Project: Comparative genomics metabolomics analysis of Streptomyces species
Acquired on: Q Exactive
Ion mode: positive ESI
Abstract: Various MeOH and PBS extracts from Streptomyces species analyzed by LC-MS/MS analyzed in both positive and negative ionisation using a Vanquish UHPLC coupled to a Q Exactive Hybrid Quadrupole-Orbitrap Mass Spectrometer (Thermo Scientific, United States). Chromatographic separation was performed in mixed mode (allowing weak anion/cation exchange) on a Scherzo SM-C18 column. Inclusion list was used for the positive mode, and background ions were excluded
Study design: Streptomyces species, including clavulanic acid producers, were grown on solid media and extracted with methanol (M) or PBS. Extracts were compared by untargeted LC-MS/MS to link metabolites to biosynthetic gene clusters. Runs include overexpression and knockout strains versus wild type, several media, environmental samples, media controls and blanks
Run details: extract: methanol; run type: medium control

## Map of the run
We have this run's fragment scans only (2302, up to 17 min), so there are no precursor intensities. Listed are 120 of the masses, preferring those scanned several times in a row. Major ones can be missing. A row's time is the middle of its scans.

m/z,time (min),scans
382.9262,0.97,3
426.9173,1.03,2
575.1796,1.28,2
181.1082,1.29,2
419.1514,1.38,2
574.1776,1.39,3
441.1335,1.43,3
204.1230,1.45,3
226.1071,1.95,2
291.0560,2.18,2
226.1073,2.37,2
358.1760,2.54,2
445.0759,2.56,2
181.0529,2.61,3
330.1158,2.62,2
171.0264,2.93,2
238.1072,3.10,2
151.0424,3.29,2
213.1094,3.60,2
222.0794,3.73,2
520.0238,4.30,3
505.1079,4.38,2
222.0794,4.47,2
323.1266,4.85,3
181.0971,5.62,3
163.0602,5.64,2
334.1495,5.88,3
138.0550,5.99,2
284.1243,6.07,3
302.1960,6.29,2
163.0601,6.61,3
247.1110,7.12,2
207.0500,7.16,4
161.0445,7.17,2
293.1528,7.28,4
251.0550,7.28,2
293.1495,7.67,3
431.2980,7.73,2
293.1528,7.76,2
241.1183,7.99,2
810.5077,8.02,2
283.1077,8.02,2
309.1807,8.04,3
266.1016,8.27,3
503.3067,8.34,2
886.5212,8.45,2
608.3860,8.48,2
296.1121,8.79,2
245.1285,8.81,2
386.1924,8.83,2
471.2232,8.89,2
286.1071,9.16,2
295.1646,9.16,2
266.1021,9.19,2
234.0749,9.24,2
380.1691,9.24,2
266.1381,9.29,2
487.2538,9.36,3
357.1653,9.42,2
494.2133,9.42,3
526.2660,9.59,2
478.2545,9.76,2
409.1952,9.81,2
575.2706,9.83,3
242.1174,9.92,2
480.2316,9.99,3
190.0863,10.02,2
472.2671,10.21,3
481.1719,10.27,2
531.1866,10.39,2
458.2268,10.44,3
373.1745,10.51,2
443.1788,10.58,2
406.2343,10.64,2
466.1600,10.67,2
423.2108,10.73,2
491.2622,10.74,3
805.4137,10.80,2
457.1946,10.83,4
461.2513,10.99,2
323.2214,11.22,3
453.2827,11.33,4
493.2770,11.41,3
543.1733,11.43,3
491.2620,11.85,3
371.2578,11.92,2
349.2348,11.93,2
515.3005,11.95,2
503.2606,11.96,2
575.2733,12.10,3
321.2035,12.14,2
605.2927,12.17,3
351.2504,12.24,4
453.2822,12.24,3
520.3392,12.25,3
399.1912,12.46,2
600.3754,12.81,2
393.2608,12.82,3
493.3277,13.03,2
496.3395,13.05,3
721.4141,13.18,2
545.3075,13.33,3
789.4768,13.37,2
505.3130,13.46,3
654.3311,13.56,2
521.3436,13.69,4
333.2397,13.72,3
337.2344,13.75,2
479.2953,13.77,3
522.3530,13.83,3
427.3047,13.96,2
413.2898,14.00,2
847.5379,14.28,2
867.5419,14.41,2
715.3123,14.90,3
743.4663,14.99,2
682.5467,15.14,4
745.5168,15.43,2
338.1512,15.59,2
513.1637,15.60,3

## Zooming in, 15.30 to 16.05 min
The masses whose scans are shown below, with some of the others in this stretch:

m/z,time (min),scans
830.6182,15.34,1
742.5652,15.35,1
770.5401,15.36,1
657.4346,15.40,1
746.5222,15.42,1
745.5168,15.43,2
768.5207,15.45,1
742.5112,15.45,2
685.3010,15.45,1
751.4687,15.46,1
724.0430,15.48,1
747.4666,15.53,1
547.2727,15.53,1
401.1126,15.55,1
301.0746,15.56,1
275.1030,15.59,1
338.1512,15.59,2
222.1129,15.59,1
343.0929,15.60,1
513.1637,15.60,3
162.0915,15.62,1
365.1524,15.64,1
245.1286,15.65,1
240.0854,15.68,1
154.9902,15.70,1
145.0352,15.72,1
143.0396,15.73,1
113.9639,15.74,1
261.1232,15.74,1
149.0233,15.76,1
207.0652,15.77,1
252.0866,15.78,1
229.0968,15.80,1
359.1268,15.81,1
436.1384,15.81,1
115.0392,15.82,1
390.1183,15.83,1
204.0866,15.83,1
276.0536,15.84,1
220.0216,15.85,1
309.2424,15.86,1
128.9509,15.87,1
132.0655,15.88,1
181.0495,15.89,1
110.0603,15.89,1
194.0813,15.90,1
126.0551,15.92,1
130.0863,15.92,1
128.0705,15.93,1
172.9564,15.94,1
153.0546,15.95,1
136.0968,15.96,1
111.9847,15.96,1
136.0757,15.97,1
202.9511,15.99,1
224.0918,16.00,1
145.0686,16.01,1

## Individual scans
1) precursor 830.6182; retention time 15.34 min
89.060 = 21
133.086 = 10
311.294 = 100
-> Likely CCCCCCCCCCCCCCCCCC(=O)OCCOCCOCCOCCOCCOCCOCCOCCOCCOCCOCCOCCO or a close isomer (C42H84O14, [M+NH4]+). Likely class: Fatty Acyls.
Fragment ions:
- 89.060 = C4H9O2+
- 133.086 = C6H13O3+
- 311.294 = C20H39O2+

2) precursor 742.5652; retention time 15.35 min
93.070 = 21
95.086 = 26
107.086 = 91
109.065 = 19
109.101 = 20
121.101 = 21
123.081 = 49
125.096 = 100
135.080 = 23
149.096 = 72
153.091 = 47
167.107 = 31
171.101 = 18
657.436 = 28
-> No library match. Formula candidates: C42H80NO7S+ 0.10. Low-mass fragments fit 149.096 C10H13O+, 135.080 C9H11O+, 125.096 C8H13O+, 123.081 C8H11O+, 121.101 C9H13+, 109.101 C8H13+, 109.065 C7H9O+, 107.086 C8H11+, 95.086 C7H11+, 93.070 C7H9+.

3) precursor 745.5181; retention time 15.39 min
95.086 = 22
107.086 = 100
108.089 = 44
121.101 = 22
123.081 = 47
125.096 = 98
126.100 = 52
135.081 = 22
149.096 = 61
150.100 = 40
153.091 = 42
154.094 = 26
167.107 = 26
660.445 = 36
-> Tentative composition C39H73N2O11+. Another ion of the same compound would help confirm this.
Fragment ions:
- 95.086 = C7H11+
- 107.086 = C8H11+
- 121.101 = C9H13+
- 123.081 = C8H11O+
- 125.096 = C8H13O+
- 135.081 = C9H11O+
- 149.096 = C10H13O+
- 153.091 = C9H13O2+
- 167.107 = C10H15O2+
- 660.445 = C35H64O11+•

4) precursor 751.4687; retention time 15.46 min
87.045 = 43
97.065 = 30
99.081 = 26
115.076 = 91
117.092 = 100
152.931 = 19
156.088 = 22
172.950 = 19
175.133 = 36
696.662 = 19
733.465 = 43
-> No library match. Formula: undetermined. Low-mass fragments fit 115.076 C6H11O2+, 99.081 C6H11O+, 97.065 C6H9O+.

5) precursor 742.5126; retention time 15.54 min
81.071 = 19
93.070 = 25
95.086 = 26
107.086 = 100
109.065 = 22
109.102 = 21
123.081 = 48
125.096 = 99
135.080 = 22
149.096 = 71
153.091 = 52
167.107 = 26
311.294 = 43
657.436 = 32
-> [M+NH4]+ of C40H68O11; best candidate, uncertain: Nigericin, COC1CC(CC2CCC(C)C(C(C)C(=O)O)O2)OC2(OC(C)(C3CCC(C)(C4OC(C5OC(O)(CO)C(C)CC5C)CC4C)O3)CC2C)C1C.
Candidates for C40H68O11 [M+NH4]+, with the chance of each:
- Nigericin, COC1CC(CC2CCC(C)C(C(C)C(=O)O)O2)OC2(OC(C)(C3CCC(C)(C4OC(C5OC(O)(CO)C(C)CC5C)CC4C)O3)CC2C)C1C (0.52)
- Abierixin, COC1CC(CC(O)CCC(C)C=C(C)C(=O)O)OC2(OC(C)(C3CCC(C)(C4OC(C5OC(O)(CO)C(C)CC5C)CC4C)O3)CC2C)C1C (0.12)
- CC1CC(C)C(O)(CO)OC1C1CC(C)C(C2(C)CCC(C3(C)CC(C)C4(OC(CC5CCC(C)C(C(C)C(=O)O)O5)CC(CO)C4C)O3)O2)O1 (0.04)
- other (0.32)
Fragment ions:
- 81.071 = C6H9+
- 93.070 = C7H9+
- 95.086 = C7H11+
- 107.086 = C8H11+
- 109.065 = C7H9O+
- 109.102 = C8H13+
- 123.081 = C8H11O+
- 125.096 = C8H13O+
- 135.080 = C9H11O+
- 149.096 = C10H13O+
- 153.091 = C9H13O2+
- 167.107 = C10H15O2+
- 311.294 = C20H39O2+
- 657.436 = C39H61O8+

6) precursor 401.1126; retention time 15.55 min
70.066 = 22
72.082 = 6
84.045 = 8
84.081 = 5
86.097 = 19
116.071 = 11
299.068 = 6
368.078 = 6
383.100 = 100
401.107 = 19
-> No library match. Formula: undetermined. Low-mass fragments fit 116.071 C5H10NO2+, 86.097 C5H12N+, 84.081 C5H10N+, 84.045 C4H6NO+.

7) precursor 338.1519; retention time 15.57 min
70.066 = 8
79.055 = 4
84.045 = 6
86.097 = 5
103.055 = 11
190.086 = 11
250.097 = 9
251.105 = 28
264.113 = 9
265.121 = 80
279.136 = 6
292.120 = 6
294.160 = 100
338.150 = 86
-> Ion C19H20N3O3+, likely [M+H]+ of C19H19N3O3; structure open.
Fragment ions:
- 70.066 = C4H8N+
- 79.055 = C6H7+
- 84.045 = C4H6NO+
- 86.097 = C5H12N+
- 103.055 = C8H7+
- 190.086 = C11H12NO2+
- 250.097 = C15H12N3O+
- 251.105 = C15H13N3O+•
- 265.121 = C16H15N3O+•
- 294.160 = C18H20N3O+
- 338.150 = C19H20N3O3+ (precursor)

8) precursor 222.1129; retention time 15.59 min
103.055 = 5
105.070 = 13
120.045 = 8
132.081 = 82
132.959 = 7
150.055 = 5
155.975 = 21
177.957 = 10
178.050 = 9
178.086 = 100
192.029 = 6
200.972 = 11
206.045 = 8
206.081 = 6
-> Ion C12H16NO3+, likely [M+H]+ of C12H15NO3; structure open.
Fragment ions:
- 103.055 = C8H7+
- 105.070 = C8H9+
- 120.045 = C7H6NO+
- 132.081 = C9H10N+
- 150.055 = C8H8NO2+
- 178.050 = C9H8NO3+
- 178.086 = C10H12NO2+
- 206.081 = C11H12NO3+

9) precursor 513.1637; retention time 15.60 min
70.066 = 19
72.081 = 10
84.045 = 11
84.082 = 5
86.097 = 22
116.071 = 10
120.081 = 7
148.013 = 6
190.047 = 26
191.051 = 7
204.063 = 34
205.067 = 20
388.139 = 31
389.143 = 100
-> Tentative composition C27H26N2NaO7+. Another ion of the same compound would help confirm this.
Fragment ions:
- 70.066 = C4H8N+
- 72.081 = C4H10N+
- 84.045 = C4H6NO+
- 84.082 = C5H10N+
- 86.097 = C5H12N+
- 116.071 = C5H10NO2+
- 120.081 = C8H10N+
- 190.047 = C8H9NNaO3+
- 204.063 = C9H11NNaO3+
- 388.139 = C20H22NO7+

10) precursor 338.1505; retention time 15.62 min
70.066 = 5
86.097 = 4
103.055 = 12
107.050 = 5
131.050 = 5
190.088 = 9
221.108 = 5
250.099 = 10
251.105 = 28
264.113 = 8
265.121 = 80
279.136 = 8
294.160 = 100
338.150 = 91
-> Ion C19H20N3O3+, likely [M+H]+ of C19H19N3O3; structure open.
Fragment ions:
- 70.066 = C4H8N+
- 86.097 = C5H12N+
- 103.055 = C8H7+
- 107.050 = C7H7O+
- 131.050 = C9H7O+
- 190.088 = C11H12NO2+
- 221.108 = C15H13N2+
- 250.099 = C15H12N3O+
- 251.105 = C15H13N3O+•
- 264.113 = C16H14N3O+
- 265.121 = C16H15N3O+•
- 294.160 = C18H20N3O+
- 338.150 = C19H20N3O3+ (precursor)

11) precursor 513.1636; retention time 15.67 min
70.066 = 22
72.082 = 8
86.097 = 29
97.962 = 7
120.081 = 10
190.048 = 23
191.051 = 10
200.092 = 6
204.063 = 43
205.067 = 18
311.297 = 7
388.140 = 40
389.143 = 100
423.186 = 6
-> Tentative composition C27H26N2NaO7+. Another ion of the same compound would help confirm this.
Fragment ions:
- 70.066 = C4H8N+
- 72.082 = C4H10N+
- 86.097 = C5H12N+
- 120.081 = C8H10N+
- 190.048 = C8H9NNaO3+
- 200.092 = C9H14NO4+
- 204.063 = C9H11NNaO3+
- 388.140 = C20H22NO7+

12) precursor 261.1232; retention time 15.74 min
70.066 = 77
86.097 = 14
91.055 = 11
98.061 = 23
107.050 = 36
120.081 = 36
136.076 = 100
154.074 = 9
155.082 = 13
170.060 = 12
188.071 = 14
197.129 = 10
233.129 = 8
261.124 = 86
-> [M+H]+ of C14H16N2O3: cyclo(tyrosyl-prolyl), O=C1NC(Cc2ccc(O)cc2)C(=O)N2CCCC12, or an isomer much like it.
Candidates for C14H16N2O3 [M+H]+, with the chance of each:
- cyclo(tyrosyl-prolyl), O=C1NC(Cc2ccc(O)cc2)C(=O)N2CCCC12 (0.48)
- other (0.52)
Fragment ions:
- 70.066 = C4H8N+
- 86.097 = C5H12N+
- 91.055 = C7H7+
- 98.061 = C5H8NO+
- 107.050 = C7H7O+
- 120.081 = C8H10N+
- 136.076 = C8H10NO+
- 155.082 = C7H11N2O2+
- 170.060 = C11H8NO+
- 188.071 = C11H10NO2+
- 233.129 = C13H17N2O2+
- 261.124 = C14H17N2O3+ (precursor)

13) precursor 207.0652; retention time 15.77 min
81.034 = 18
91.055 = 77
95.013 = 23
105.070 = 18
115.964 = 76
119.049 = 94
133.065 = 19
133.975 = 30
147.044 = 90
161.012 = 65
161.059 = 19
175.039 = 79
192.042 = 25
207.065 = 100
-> Composition C11H11O4+; not identified further.
Fragment ions:
- 81.034 = C5H5O+
- 91.055 = C7H7+
- 95.013 = C5H3O2+
- 105.070 = C8H9+
- 119.049 = C8H7O+
- 133.065 = C9H9O+
- 147.044 = C9H7O2+
- 161.059 = C10H9O2+
- 175.039 = C10H7O3+
- 192.042 = C10H8O4+•
- 207.065 = C11H11O4+ (precursor)

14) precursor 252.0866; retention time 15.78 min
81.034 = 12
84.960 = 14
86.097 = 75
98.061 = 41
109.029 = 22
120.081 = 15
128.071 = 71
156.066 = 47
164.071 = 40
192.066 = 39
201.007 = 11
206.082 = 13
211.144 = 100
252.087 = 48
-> Tentative composition C12H14NO5+. Likely class: Carboxylic acids and derivatives.
Fragment ions:
- 81.034 = C5H5O+
- 98.061 = C5H8NO+
- 109.029 = C6H5O2+
- 120.081 = C8H10N+
- 128.071 = C6H10NO2+
- 156.066 = C7H10NO3+
- 164.071 = C9H10NO2+
- 192.066 = C10H10NO3+
- 206.082 = C11H12NO3+
- 252.087 = C12H14NO5+ (precursor)

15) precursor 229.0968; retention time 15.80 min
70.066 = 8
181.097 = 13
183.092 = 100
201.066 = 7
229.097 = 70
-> Tentative composition C13H13N2O2+.
Candidates for C13H12N2O2 [M+H]+, with the chance of each:
- CC1=NC(C(=O)O)Cc2c1[nH]c1ccccc21 (0.16)
- other (0.84)
Fragment ions:
- 70.066 = C4H8N+
- 183.092 = C12H11N2+
- 201.066 = C11H9N2O2+
- 229.097 = C13H13N2O2+ (precursor)

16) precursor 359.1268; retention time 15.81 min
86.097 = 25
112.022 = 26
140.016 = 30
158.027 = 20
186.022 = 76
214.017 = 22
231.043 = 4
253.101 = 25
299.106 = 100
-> Ion C15H23N2O6S+, likely [M+H]+ of C15H22N2O6S; structure open. Likely class: Carboxylic acids and derivatives.
Fragment ions:
- 86.097 = C5H12N+
- 112.022 = C5H6NS+
- 140.016 = C6H6NOS+
- 158.027 = C6H8NO2S+
- 186.022 = C7H8NO3S+
- 214.017 = C8H8NO4S+
- 231.043 = C8H11N2O4S+
- 253.101 = C12H17N2O2S+
- 299.106 = C13H19N2O4S+

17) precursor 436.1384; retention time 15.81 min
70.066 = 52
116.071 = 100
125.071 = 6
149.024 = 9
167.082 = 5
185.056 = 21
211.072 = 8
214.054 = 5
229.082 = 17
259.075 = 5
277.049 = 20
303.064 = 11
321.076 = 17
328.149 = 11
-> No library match. Formula: undetermined. Low-mass fragments fit 167.082 C8H11N2O2+, 125.071 C6H9N2O+, 116.071 C5H10NO2+.

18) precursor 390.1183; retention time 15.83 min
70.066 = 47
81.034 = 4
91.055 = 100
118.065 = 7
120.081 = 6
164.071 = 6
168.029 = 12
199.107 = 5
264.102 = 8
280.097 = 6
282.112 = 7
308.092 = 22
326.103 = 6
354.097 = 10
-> Tentative composition C19H20NO8+.
Candidates for C19H19NO8 [M+H]+, with the chance of each:
- O=[N+]([O-])c1ccc(OC2OC3COC(c4ccccc4)OC3C(O)C2O)cc1 (0.14)
- other (0.86)
Fragment ions:
- 70.066 = C4H8N+
- 81.034 = C5H5O+
- 91.055 = C7H7+
- 118.065 = C8H8N+
- 120.081 = C8H10N+
- 164.071 = C9H10NO2+
- 168.029 = C7H6NO4+
- 264.102 = C17H14NO2+
- 280.097 = C17H14NO3+
- 308.092 = C18H14NO4+
- 326.103 = C18H16NO5+
- 354.097 = C19H16NO6+

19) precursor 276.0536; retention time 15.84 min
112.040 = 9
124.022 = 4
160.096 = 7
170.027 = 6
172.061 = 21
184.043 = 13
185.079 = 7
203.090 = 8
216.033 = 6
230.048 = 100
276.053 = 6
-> Ion C10H14NO6S+, likely [M+H]+ of C10H13NO6S; structure open.
Fragment ions:
- 112.040 = C5H6NO2+
- 124.022 = C6H6NS+
- 170.027 = C7H8NO2S+
- 172.061 = C7H10NO4+
- 184.043 = C8H10NO2S+
- 216.033 = C8H10NO4S+
- 230.048 = C9H12NO4S+
- 276.053 = C10H14NO6S+ (precursor)

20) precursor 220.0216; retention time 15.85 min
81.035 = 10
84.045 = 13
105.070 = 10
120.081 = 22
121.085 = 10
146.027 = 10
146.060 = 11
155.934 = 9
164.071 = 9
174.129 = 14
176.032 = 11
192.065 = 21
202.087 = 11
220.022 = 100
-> Tentative composition C8H7NNaO5+. Another ion of the same compound would help confirm this.

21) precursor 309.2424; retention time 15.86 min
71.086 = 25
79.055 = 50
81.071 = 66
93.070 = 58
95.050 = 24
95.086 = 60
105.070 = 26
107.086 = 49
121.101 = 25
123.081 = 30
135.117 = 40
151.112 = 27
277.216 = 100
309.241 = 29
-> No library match. Formula: undetermined. Mass differences fit CH4O to 277.216. Low-mass fragments fit 151.112 C10H15O+, 135.117 C10H15+, 123.081 C8H11O+, 121.101 C9H13+, 107.086 C8H11+, 105.070 C8H9+, 95.086 C7H11+, 95.050 C6H7O+, 93.070 C7H9+.

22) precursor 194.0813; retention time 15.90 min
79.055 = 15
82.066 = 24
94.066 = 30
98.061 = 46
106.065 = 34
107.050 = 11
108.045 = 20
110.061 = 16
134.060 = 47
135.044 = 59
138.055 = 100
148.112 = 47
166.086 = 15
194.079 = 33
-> Composition C10H12NO3+; not identified further.
Fragment ions:
- 79.055 = C6H7+
- 82.066 = C5H8N+
- 94.066 = C6H8N+
- 98.061 = C5H8NO+
- 106.065 = C7H8N+
- 107.050 = C7H7O+
- 108.045 = C6H6NO+
- 110.061 = C6H8NO+
- 134.060 = C8H8NO+
- 135.044 = C8H7O2+
- 138.055 = C7H8NO2+
- 166.086 = C9H12NO2+
- 194.079 = C10H12NO3+ (precursor)

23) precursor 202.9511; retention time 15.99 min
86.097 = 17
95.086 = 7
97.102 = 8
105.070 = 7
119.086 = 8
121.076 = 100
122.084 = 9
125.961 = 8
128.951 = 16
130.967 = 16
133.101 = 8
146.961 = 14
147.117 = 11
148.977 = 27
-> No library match. Formula: undetermined. Mass differences fit C2H2O3 to 128.951.

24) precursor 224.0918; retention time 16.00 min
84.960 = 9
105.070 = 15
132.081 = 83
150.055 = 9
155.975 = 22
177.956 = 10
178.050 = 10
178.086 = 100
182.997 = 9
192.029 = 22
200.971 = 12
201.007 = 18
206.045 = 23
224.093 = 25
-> Ion C11H14NO4+, likely [M+H]+ of C11H13NO4; structure open. Likely class: Carboxylic acids and derivatives.
Fragment ions:
- 105.070 = C8H9+
- 132.081 = C9H10N+
- 150.055 = C8H8NO2+
- 178.050 = C9H8NO3+
- 178.086 = C10H12NO2+
- 224.093 = C11H14NO4+ (precursor)

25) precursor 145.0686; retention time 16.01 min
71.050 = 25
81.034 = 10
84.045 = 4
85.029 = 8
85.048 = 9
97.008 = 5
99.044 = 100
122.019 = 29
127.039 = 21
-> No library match. Formula: undetermined. Low-mass fragments fit 71.050 C4H7O+.

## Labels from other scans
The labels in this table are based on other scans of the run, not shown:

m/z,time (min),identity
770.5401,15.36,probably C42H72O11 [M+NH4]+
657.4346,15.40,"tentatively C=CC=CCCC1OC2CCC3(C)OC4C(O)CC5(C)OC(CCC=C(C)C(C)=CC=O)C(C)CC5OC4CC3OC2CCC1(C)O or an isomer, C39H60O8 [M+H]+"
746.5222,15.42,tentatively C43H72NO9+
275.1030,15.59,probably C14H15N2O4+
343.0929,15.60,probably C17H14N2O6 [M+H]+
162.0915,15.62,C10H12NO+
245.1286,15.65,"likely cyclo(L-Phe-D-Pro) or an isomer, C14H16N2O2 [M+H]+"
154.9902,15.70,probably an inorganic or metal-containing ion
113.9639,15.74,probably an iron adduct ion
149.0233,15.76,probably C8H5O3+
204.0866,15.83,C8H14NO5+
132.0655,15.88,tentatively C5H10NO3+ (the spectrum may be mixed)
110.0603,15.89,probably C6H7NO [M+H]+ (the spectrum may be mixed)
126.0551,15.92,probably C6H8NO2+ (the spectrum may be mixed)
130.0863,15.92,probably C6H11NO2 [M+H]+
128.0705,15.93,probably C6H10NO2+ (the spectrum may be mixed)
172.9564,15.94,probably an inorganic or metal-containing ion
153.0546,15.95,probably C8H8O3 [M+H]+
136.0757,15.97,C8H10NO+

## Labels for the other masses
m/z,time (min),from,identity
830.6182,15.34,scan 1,"likely CCCCCCCCCCCCCCCCCC(=O)OCCOCCOCCOCCOCCOCCOCCOCCOCCOCCOCCOCCO or an isomer, C42H84O14 [M+NH4]+, usually a lab contaminant"
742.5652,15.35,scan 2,unknown
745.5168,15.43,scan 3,tentatively C39H73N2O11+
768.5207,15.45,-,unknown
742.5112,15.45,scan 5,"tentatively Nigericin, C40H68O11 [M+NH4]+"
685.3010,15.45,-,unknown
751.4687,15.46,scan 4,unknown
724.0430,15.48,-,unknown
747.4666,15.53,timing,probably [M+Na]+ of the molecule that gives 742.5112 (tentatively Nigericin)
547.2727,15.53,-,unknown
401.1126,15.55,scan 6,unknown
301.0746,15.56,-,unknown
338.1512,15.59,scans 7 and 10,probably C19H19N3O3 [M+H]+
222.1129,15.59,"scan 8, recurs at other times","probably C12H15NO3 [M+H]+ (perhaps background, or a peak's tail)"
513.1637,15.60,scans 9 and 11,tentatively C27H26N2NaO7+
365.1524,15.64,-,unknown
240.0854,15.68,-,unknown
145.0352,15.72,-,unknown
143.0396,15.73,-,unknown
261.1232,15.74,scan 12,"cyclo(tyrosyl-prolyl) or an isomer, C14H16N2O3 [M+H]+"
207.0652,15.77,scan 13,C11H11O4+
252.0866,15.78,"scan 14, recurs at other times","tentatively C12H14NO5+ (perhaps background, or a peak's tail)"
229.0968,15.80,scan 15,tentatively C13H13N2O2+
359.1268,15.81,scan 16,probably C15H22N2O6S [M+H]+
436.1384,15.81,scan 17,unknown
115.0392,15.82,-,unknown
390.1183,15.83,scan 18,tentatively C19H20NO8+
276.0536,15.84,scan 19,probably C10H13NO6S [M+H]+
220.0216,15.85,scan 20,tentatively C8H7NNaO5+
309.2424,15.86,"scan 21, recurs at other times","unknown (perhaps background, or a peak's tail)"
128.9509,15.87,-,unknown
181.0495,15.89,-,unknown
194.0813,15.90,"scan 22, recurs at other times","C10H12NO3+ (perhaps background, or a peak's tail)"
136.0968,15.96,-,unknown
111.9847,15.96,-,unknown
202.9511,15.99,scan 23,unknown
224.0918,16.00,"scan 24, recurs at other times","probably C11H13NO4 [M+H]+ (perhaps background, or a peak's tail)"
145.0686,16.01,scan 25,unknown

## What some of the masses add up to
- At 15.45 min, 2 masses probably come from one molecule, tentatively Nigericin (C40H68O11): 742.5112 [M+NH4]+ and 747.4666 [M+Na]+.